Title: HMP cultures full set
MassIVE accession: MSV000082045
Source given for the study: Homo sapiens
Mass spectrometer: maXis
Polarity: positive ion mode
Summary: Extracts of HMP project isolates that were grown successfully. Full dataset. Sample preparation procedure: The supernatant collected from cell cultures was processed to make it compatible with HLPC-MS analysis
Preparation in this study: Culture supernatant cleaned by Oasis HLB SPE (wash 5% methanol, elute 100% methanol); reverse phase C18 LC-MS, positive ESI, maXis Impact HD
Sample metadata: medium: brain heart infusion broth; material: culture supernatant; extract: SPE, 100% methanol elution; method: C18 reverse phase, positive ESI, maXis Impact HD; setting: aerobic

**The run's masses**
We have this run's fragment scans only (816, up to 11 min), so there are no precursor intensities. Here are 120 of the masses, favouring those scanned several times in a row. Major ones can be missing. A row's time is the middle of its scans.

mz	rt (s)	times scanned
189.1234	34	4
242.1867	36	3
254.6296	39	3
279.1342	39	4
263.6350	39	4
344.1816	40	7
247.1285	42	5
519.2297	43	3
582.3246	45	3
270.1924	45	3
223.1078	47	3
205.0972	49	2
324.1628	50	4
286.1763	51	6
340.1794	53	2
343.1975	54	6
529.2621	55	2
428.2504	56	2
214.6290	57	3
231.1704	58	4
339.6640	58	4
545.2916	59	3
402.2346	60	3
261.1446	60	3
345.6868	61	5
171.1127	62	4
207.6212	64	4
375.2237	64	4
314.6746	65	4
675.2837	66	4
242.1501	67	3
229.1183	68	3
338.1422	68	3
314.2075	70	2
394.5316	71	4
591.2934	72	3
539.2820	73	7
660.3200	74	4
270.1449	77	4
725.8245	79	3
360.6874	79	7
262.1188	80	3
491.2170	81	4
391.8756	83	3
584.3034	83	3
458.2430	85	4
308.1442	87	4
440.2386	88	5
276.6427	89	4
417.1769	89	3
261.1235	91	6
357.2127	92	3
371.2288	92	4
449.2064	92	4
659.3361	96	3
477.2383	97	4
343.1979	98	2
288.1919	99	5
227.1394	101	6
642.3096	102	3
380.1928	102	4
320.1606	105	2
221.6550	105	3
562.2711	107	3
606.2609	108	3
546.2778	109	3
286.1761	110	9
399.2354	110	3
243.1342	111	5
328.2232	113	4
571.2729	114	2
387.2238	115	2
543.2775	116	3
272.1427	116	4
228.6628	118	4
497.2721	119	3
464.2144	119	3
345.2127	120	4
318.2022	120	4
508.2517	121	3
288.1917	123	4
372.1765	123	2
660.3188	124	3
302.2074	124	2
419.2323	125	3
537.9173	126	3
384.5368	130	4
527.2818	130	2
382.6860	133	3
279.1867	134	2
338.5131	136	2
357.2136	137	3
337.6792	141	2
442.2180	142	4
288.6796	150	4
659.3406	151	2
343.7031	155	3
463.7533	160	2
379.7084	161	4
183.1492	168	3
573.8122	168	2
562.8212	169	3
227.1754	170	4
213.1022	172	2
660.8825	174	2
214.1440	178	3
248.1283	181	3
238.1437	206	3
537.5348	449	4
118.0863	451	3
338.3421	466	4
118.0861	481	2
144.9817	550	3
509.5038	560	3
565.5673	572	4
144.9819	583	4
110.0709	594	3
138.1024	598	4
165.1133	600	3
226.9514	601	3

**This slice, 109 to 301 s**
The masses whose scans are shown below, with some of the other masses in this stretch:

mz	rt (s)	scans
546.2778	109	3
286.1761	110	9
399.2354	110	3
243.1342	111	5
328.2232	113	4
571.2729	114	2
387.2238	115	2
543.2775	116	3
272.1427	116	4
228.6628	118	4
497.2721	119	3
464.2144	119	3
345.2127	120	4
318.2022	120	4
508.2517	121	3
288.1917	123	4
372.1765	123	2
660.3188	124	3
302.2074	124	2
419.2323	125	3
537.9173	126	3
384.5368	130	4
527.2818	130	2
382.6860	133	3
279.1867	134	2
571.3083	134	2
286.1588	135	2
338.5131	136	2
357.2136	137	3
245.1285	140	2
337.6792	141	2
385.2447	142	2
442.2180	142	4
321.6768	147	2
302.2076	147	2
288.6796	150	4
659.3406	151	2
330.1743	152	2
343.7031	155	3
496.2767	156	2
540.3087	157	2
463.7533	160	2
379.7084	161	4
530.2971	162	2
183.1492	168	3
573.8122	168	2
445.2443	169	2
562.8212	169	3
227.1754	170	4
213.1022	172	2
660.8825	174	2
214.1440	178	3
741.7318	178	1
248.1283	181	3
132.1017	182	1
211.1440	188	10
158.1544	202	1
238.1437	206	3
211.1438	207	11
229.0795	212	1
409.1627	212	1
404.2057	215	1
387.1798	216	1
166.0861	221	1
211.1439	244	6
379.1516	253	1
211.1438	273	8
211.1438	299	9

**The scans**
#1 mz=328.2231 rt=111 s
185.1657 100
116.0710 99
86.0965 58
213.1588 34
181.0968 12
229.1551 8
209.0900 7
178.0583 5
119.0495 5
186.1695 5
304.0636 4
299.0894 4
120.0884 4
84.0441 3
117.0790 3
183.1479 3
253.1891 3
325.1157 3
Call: Likely formula C16H29N3O4 ([M+H]+, ion C16H30N3O4+). Class: Carboxylic acids and derivatives.
Candidates for C16H29N3O4 [M+H]+, with the chance of each:
Val-Leu-Pro, CC(C)CC(NC(=O)C(N)C(C)C)C(=O)N1CCCC1C(=O)O 29%
Val-Ile-Pro, CCC(C)C(NC(=O)C(N)C(C)C)C(=O)N1CCCC1C(=O)O 14%
Ile-Val-Pro, CCC(C)C(N)C(=O)NC(C(=O)N1CCCC1C(=O)O)C(C)C 6%
Leu-Val-Pro, CC(C)CC(N)C(=O)NC(C(=O)N1CCCC1C(=O)O)C(C)C 5%
none of these 46%
Peaks:
229.1551: C11H21N2O3+ loss of C5H9NO
213.1588: C11H21N2O2+
185.1657: C10H21N2O+
181.0968: C9H13N2O2+
119.0495: C8H7O+
116.0710: C5H10NO2+
86.0965: C5H12N+

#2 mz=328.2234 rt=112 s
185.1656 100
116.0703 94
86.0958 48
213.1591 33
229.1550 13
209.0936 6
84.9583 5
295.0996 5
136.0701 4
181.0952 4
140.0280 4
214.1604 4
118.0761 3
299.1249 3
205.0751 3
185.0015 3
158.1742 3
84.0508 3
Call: Likely formula C16H29N3O4 ([M+H]+, ion C16H30N3O4+). Class: Carboxylic acids and derivatives.
Candidates for C16H29N3O4 [M+H]+, with the chance of each:
Val-Leu-Pro, CC(C)CC(NC(=O)C(N)C(C)C)C(=O)N1CCCC1C(=O)O 29%
Val-Ile-Pro, CCC(C)C(NC(=O)C(N)C(C)C)C(=O)N1CCCC1C(=O)O 14%
Ile-Val-Pro, CCC(C)C(N)C(=O)NC(C(=O)N1CCCC1C(=O)O)C(C)C 6%
Leu-Val-Pro, CC(C)CC(N)C(=O)NC(C(=O)N1CCCC1C(=O)O)C(C)C 5%
none of these 46%
Peaks:
229.1550: C11H21N2O3+ loss of C5H9NO
213.1591: C11H21N2O2+
185.1656: C10H21N2O+
181.0952: C9H13N2O2+
136.0701: C3H10N3O3+
116.0703: C5H10NO2+
86.0958: C5H12N+

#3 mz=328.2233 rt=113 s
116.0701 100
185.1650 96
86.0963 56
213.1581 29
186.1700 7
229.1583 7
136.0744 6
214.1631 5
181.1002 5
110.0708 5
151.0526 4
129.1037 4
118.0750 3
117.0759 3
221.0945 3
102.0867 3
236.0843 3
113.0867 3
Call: Likely formula C16H29N3O4 ([M+H]+, ion C16H30N3O4+). Class: Carboxylic acids and derivatives.
Candidates for C16H29N3O4 [M+H]+, with the chance of each:
Ile-Val-Pro, CCC(C)C(N)C(=O)NC(C(=O)N1CCCC1C(=O)O)C(C)C 10%
Val-Ile-Pro, CCC(C)C(NC(=O)C(N)C(C)C)C(=O)N1CCCC1C(=O)O 8%
Leu-Val-Pro, CC(C)CC(N)C(=O)NC(C(=O)N1CCCC1C(=O)O)C(C)C 6%
Val-Leu-Pro, CC(C)CC(NC(=O)C(N)C(C)C)C(=O)N1CCCC1C(=O)O 4%
none of these 72%
Peaks:
213.1581: C11H21N2O2+
185.1650: C10H21N2O+
181.1002: C14H13+
151.0526: C12H7+
136.0744: C8H10NO+
116.0701: C5H10NO2+
110.0708: C5H8N3+
86.0963: C5H12N+

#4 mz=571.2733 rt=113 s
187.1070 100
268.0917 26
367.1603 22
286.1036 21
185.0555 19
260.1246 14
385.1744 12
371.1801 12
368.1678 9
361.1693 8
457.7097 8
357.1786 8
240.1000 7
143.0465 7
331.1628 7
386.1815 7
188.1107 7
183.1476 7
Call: Likely formula C24H38N6O10 ([M+H]+, ion C24H39N6O10+). A better scan would help confirm this.
Peaks:
386.1815: C18H28NO8+
385.1744: C21H25N2O5+
371.1801: C17H27N2O7+
286.1036: C11H16N3O6+
268.0917: C11H14N3O5+
187.1070: C8H15N2O3+
183.1476: C10H19N2O+

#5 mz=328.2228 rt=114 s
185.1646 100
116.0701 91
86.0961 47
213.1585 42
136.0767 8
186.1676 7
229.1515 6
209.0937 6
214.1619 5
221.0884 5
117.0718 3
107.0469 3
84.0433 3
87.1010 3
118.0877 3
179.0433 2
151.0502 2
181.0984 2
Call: Likely formula C16H29N3O4 ([M+H]+, ion C16H30N3O4+). Class: Carboxylic acids and derivatives.
Candidates for C16H29N3O4 [M+H]+, with the chance of each:
Ile-Val-Pro, CCC(C)C(N)C(=O)NC(C(=O)N1CCCC1C(=O)O)C(C)C 10%
Val-Ile-Pro, CCC(C)C(NC(=O)C(N)C(C)C)C(=O)N1CCCC1C(=O)O 8%
Leu-Val-Pro, CC(C)CC(N)C(=O)NC(C(=O)N1CCCC1C(=O)O)C(C)C 6%
Val-Leu-Pro, CC(C)CC(NC(=O)C(N)C(C)C)C(=O)N1CCCC1C(=O)O 4%
none of these 72%
Peaks:
213.1585: C11H21N2O2+
185.1646: C10H21N2O+
116.0701: C5H10NO2+
86.0961: C5H12N+

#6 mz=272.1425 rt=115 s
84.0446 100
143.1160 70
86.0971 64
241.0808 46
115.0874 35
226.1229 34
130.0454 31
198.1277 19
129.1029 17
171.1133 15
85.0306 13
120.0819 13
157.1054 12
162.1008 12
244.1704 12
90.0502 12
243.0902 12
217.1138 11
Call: Small ions: 129.1029 C6H13N2O+, 115.0874 C5H11N2O+, 86.0971 C5H12N+, 84.0446 C4H6NO+. No confident formula. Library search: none.

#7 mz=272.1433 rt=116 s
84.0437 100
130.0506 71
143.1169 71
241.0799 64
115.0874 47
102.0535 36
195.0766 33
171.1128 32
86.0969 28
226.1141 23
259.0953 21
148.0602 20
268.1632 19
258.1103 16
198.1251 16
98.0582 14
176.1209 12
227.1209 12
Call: Precursor loses CH3NO to 227.1209. Small ions: 115.0874 C5H11N2O+, 102.0535 C4H8NO2+, 86.0969 C5H12N+, 84.0437 C4H6NO+. No confident formula. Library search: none.

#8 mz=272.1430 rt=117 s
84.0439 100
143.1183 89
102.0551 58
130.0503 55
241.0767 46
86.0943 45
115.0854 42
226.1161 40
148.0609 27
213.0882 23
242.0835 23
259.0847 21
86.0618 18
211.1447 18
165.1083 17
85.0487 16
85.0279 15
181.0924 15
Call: Small ions: 143.1183 C7H15N2O+, 115.0854 C5H11N2O+, 102.0551 C4H8NO2+, 85.0279 C4H5O2+, 84.0439 C4H6NO+. No confident formula. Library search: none.

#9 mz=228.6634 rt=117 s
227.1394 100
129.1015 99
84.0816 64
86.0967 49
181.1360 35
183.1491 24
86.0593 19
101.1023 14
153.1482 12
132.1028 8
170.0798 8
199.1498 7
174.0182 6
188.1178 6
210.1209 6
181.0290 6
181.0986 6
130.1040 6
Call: No confident formula. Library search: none.

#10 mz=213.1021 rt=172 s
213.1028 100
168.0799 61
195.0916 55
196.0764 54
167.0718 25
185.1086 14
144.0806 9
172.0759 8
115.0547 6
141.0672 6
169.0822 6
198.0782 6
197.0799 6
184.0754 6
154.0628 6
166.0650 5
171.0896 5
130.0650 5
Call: Likely formula C13H12N2O ([M+H]+, ion C13H13N2O+).
Peaks:
213.1028: C13H13N2O+ (precursor)
196.0764: C13H10NO+ loss of NH3
195.0916: C13H11N2+ loss of H2O
184.0754: C12H10NO+ loss of CH3N
172.0759: C11H10NO+ loss of C2H3N
168.0799: C12H10N+ loss of CH3NO
167.0718: C12H9N+•
166.0650: C12H8N+ loss of CH5NO
144.0806: C10H10N+ loss of C3H3NO
130.0650: C9H8N+ loss of C4H5NO
115.0547: C9H7+ loss of C4H6N2O

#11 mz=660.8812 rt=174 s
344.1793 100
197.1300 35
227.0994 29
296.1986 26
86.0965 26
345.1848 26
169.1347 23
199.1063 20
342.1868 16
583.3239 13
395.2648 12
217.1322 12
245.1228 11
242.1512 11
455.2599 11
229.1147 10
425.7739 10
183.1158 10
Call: Small ions: 86.0965 C5H12N+. No confident formula. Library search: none.

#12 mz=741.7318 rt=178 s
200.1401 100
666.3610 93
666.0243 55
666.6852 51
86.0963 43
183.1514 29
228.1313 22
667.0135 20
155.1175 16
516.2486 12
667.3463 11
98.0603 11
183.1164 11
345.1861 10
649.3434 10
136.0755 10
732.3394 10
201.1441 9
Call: Small ions: 86.0963 C5H12N+. No confident formula. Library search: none.

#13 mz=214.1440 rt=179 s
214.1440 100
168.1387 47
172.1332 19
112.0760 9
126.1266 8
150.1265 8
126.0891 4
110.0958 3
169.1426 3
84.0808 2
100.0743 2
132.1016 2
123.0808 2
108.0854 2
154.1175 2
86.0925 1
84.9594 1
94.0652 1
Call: Likely formula C11H19NO3 ([M+H]+, ion C11H20NO3+). Class: Carboxylic acids and derivatives.
Candidates for C11H19NO3 [M+H]+, with the chance of each:
4-methyl-2-[[(Z)-4-oxopent-2-en-2-yl]amino]pentanoic acid, CC(=O)C=C(C)NC(CC(C)C)C(=O)O 30%
CCC(C)C(NC(C)=CC(C)=O)C(=O)O (in silico) 3%
none of these 67%
Peaks:
214.1440: C11H20NO3+ (precursor)
172.1332: C9H18NO2+ loss of C2H2O
168.1387: C10H18NO+ loss of CH2O2
150.1265: C10H16N+ loss of CH2O2 + H2O
126.1266: C8H16N+ loss of C3H4O3
112.0760: C6H10NO+
110.0958: C7H12N+
100.0743: C5H10NO+
84.0808: C5H10N+

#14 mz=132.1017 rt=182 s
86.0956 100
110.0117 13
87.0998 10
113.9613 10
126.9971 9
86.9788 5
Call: Likely formula C6H13NO2 ([M+H]+, ion C6H14NO2+). A better scan would help confirm this.
Candidates for C6H13NO2 [M+H]+, with the chance of each:
Leucine, CC(C)CC(N)C(=O)O 11%
Isoleucine, CCC(C)C(N)C(=O)O 3%
none of these 86%
Peaks:
86.0956: C5H12N+ loss of CH2O2

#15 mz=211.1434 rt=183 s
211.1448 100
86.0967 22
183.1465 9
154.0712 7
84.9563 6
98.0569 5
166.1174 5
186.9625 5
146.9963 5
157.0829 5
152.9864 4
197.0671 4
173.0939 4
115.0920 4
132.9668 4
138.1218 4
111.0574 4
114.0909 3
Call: Likely formula C11H18N2O2 ([M+H]+, ion C11H19N2O2+).

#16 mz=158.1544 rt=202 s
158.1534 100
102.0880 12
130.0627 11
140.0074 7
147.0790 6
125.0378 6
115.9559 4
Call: Best ion formula, uncertain: C9H20NO+. A better scan would help confirm this.

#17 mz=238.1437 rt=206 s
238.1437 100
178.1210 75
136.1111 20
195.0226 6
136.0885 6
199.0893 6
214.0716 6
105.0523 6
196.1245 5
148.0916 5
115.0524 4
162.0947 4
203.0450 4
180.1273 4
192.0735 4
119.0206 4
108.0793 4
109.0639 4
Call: The ion is C13H20NO3+.
Peaks:
238.1437: C13H20NO3+ (precursor)
178.1210: C11H16NO+ loss of C2H4O2
136.1111: C9H14N+
109.0639: C7H9O+
108.0793: C7H10N+

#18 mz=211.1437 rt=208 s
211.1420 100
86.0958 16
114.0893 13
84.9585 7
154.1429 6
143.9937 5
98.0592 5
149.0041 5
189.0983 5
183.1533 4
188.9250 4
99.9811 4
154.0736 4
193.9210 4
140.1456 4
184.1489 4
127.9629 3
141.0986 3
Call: [M+H]+ of C11H18N2O2; a weak lead is Cyclo(proline-leucine), CC(C)CC1NC(=O)C2CCCN2C1=O or something close to it.

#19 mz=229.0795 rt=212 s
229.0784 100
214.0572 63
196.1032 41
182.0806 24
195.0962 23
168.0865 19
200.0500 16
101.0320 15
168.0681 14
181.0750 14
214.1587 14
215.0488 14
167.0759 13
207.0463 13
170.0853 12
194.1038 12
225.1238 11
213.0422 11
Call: Likely formula C13H12N2S ([M+H]+, ion C13H13N2S+). Much of the strong signal is not assigned to this ion.

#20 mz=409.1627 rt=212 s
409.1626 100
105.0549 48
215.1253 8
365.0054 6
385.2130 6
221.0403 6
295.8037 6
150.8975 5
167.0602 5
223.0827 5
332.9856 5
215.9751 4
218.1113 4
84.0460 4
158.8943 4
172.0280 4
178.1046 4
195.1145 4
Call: Best ion formula, uncertain: C22H26NaO6+. A better scan would help confirm this.
Candidates for C22H26O6 [M+Na]+, with the chance of each:
Tofogliflozin, CCc1ccc(Cc2ccc3c(c2)C2(OC3)OC(CO)C(O)C(O)C2O)cc1 18%
none of these 82%
Peaks:
409.1626: C22H26NaO6+ (precursor)
221.0403: C9H10NaO5+
105.0549: C4H9O3+

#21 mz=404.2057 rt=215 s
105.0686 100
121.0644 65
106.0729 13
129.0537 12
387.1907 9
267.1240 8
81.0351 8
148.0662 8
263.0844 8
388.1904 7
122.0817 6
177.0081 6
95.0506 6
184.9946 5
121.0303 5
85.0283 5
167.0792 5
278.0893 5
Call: Best ion formula, uncertain: C23H26N5O2+. A better scan would help confirm this.
Peaks:
267.1240: C15H15N4O+
121.0644: C8H9O+
105.0686: C8H9+
85.0283: C4H5O2+

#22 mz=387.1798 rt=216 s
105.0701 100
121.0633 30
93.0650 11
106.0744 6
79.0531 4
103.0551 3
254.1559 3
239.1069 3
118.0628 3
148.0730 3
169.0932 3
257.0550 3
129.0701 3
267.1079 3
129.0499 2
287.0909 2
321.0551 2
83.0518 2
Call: Likely formula C22H26O6 ([M+H]+, ion C22H27O6+).
Candidates for C22H26O6 [M+H]+, with the chance of each:
Cc1ccc(C2OC3COC(c4ccc(C)cc4)OC3C(C(O)CO)O2)cc1 51%
Cc1ccc(C2OCC(C3OC(c4ccc(C)cc4)OC3C(O)CO)O2)cc1 5%
Cc1ccc(C2OCC(C(O)C(O)C3COC(c4ccc(C)cc4)O3)O2)cc1 4%
none of these 40%
Peaks:
121.0633: C8H9O+
105.0701: C8H9+
79.0531: C6H7+

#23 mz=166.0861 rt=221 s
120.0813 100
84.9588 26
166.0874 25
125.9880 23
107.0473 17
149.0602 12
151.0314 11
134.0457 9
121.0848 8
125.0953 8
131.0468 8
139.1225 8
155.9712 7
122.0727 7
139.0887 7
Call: [M+H]+ of C9H11NO2; a weak lead is Phenylalanine, NC(Cc1ccccc1)C(=O)O or something close to it. Class: Carboxylic acids and derivatives.
Candidates for C9H11NO2 [M+H]+, with the chance of each:
Phenylalanine, NC(Cc1ccccc1)C(=O)O 44%
none of these 56%
Peaks:
166.0874: C9H12NO2+ (precursor)
149.0602: C9H9O2+ loss of NH3

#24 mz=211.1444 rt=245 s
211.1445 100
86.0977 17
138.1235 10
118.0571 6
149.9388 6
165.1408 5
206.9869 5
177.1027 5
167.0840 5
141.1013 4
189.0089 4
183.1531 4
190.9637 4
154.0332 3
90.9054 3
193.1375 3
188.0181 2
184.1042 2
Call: Likely formula C11H18N2O2 ([M+H]+, ion C11H19N2O2+).

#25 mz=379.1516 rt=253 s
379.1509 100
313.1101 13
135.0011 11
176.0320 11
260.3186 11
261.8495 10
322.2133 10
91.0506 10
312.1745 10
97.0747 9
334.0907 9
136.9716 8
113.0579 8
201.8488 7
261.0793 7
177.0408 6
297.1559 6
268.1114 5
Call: Best ion formula, uncertain: C21H24NaO5+. A better scan would help confirm this.

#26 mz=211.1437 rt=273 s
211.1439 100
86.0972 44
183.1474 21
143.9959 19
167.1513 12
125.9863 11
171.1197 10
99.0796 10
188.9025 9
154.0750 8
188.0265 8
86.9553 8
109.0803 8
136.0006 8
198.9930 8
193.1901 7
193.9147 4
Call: Likely formula C11H18N2O2 ([M+H]+, ion C11H19N2O2+).

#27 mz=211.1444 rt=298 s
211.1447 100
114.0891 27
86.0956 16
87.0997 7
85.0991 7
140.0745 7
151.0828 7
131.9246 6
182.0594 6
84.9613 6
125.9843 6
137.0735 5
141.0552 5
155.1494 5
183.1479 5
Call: Best ion formula, uncertain: C11H19N2O2+.

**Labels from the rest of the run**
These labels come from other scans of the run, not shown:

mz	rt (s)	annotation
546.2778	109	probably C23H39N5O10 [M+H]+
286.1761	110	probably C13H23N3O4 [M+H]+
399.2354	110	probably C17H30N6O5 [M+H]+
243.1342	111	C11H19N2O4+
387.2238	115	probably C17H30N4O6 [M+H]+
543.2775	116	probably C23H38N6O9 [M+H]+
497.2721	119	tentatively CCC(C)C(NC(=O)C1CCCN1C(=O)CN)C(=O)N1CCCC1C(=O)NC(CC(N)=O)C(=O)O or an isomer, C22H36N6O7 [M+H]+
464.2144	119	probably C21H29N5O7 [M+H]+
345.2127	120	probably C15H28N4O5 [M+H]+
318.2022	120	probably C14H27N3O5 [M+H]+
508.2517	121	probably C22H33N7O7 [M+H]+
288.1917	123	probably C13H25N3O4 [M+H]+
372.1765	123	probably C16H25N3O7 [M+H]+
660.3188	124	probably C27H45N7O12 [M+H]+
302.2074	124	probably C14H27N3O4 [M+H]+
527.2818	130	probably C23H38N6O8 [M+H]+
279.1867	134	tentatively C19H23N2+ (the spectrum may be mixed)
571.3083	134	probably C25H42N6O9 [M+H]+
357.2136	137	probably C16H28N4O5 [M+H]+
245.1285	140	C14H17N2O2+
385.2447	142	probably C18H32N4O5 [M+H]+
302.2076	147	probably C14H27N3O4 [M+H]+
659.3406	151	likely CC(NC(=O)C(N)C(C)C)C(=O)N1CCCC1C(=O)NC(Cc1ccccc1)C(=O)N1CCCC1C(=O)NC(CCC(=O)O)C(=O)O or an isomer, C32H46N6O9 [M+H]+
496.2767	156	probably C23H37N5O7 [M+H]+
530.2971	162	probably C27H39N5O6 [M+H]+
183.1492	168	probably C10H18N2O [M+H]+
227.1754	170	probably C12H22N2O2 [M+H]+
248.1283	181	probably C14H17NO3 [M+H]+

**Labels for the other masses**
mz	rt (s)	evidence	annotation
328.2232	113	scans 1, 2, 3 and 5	probably C16H29N3O4 [M+H]+
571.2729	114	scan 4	probably C24H38N6O10 [M+H]+
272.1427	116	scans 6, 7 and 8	unknown
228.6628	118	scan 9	unknown
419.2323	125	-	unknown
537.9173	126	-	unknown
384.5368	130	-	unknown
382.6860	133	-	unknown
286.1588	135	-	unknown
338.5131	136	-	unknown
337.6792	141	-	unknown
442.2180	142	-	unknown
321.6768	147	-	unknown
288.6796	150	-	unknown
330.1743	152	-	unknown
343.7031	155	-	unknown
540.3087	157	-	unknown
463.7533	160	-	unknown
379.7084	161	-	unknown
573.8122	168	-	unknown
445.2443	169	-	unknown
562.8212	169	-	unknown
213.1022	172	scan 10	probably C13H12N2O [M+H]+
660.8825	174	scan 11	unknown
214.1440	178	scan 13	probably C11H19NO3 [M+H]+
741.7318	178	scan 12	unknown
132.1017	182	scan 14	probably C6H13NO2 [M+H]+
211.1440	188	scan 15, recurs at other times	probably C11H18N2O2 [M+H]+ (perhaps background, or a peak's tail)
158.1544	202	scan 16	tentatively C9H20NO+
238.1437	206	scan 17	C13H20NO3+
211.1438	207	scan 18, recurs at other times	tentatively Cyclo(proline-leucine) or an isomer, C11H18N2O2 [M+H]+ (perhaps background, or a peak's tail)
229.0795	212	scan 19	probably C13H12N2S [M+H]+ (the spectrum may be mixed)
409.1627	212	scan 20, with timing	probably [M+Na]+ of the molecule that gives 387.1798 (C22H26O6)
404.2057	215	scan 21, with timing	tentatively C23H26N5O2+, though it may just be [M+NH4]+ of the molecule that gives 387.1798 (C22H26O6)
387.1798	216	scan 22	probably C22H26O6 [M+H]+
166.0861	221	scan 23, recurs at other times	tentatively Phenylalanine or an isomer, C9H11NO2 [M+H]+ (perhaps background, or a peak's tail)
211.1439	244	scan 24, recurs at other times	probably C11H18N2O2 [M+H]+ (perhaps background, or a peak's tail)
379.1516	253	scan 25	tentatively C21H24NaO5+
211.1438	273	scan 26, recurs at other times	probably C11H18N2O2 [M+H]+ (perhaps background, or a peak's tail)
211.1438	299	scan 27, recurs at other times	tentatively C11H19N2O2+ (perhaps background, or a peak's tail)

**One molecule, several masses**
- At 216 s, 2 masses probably come from one molecule, C22H26O6: 387.1798 [M+H]+ and 409.1627 [M+Na]+.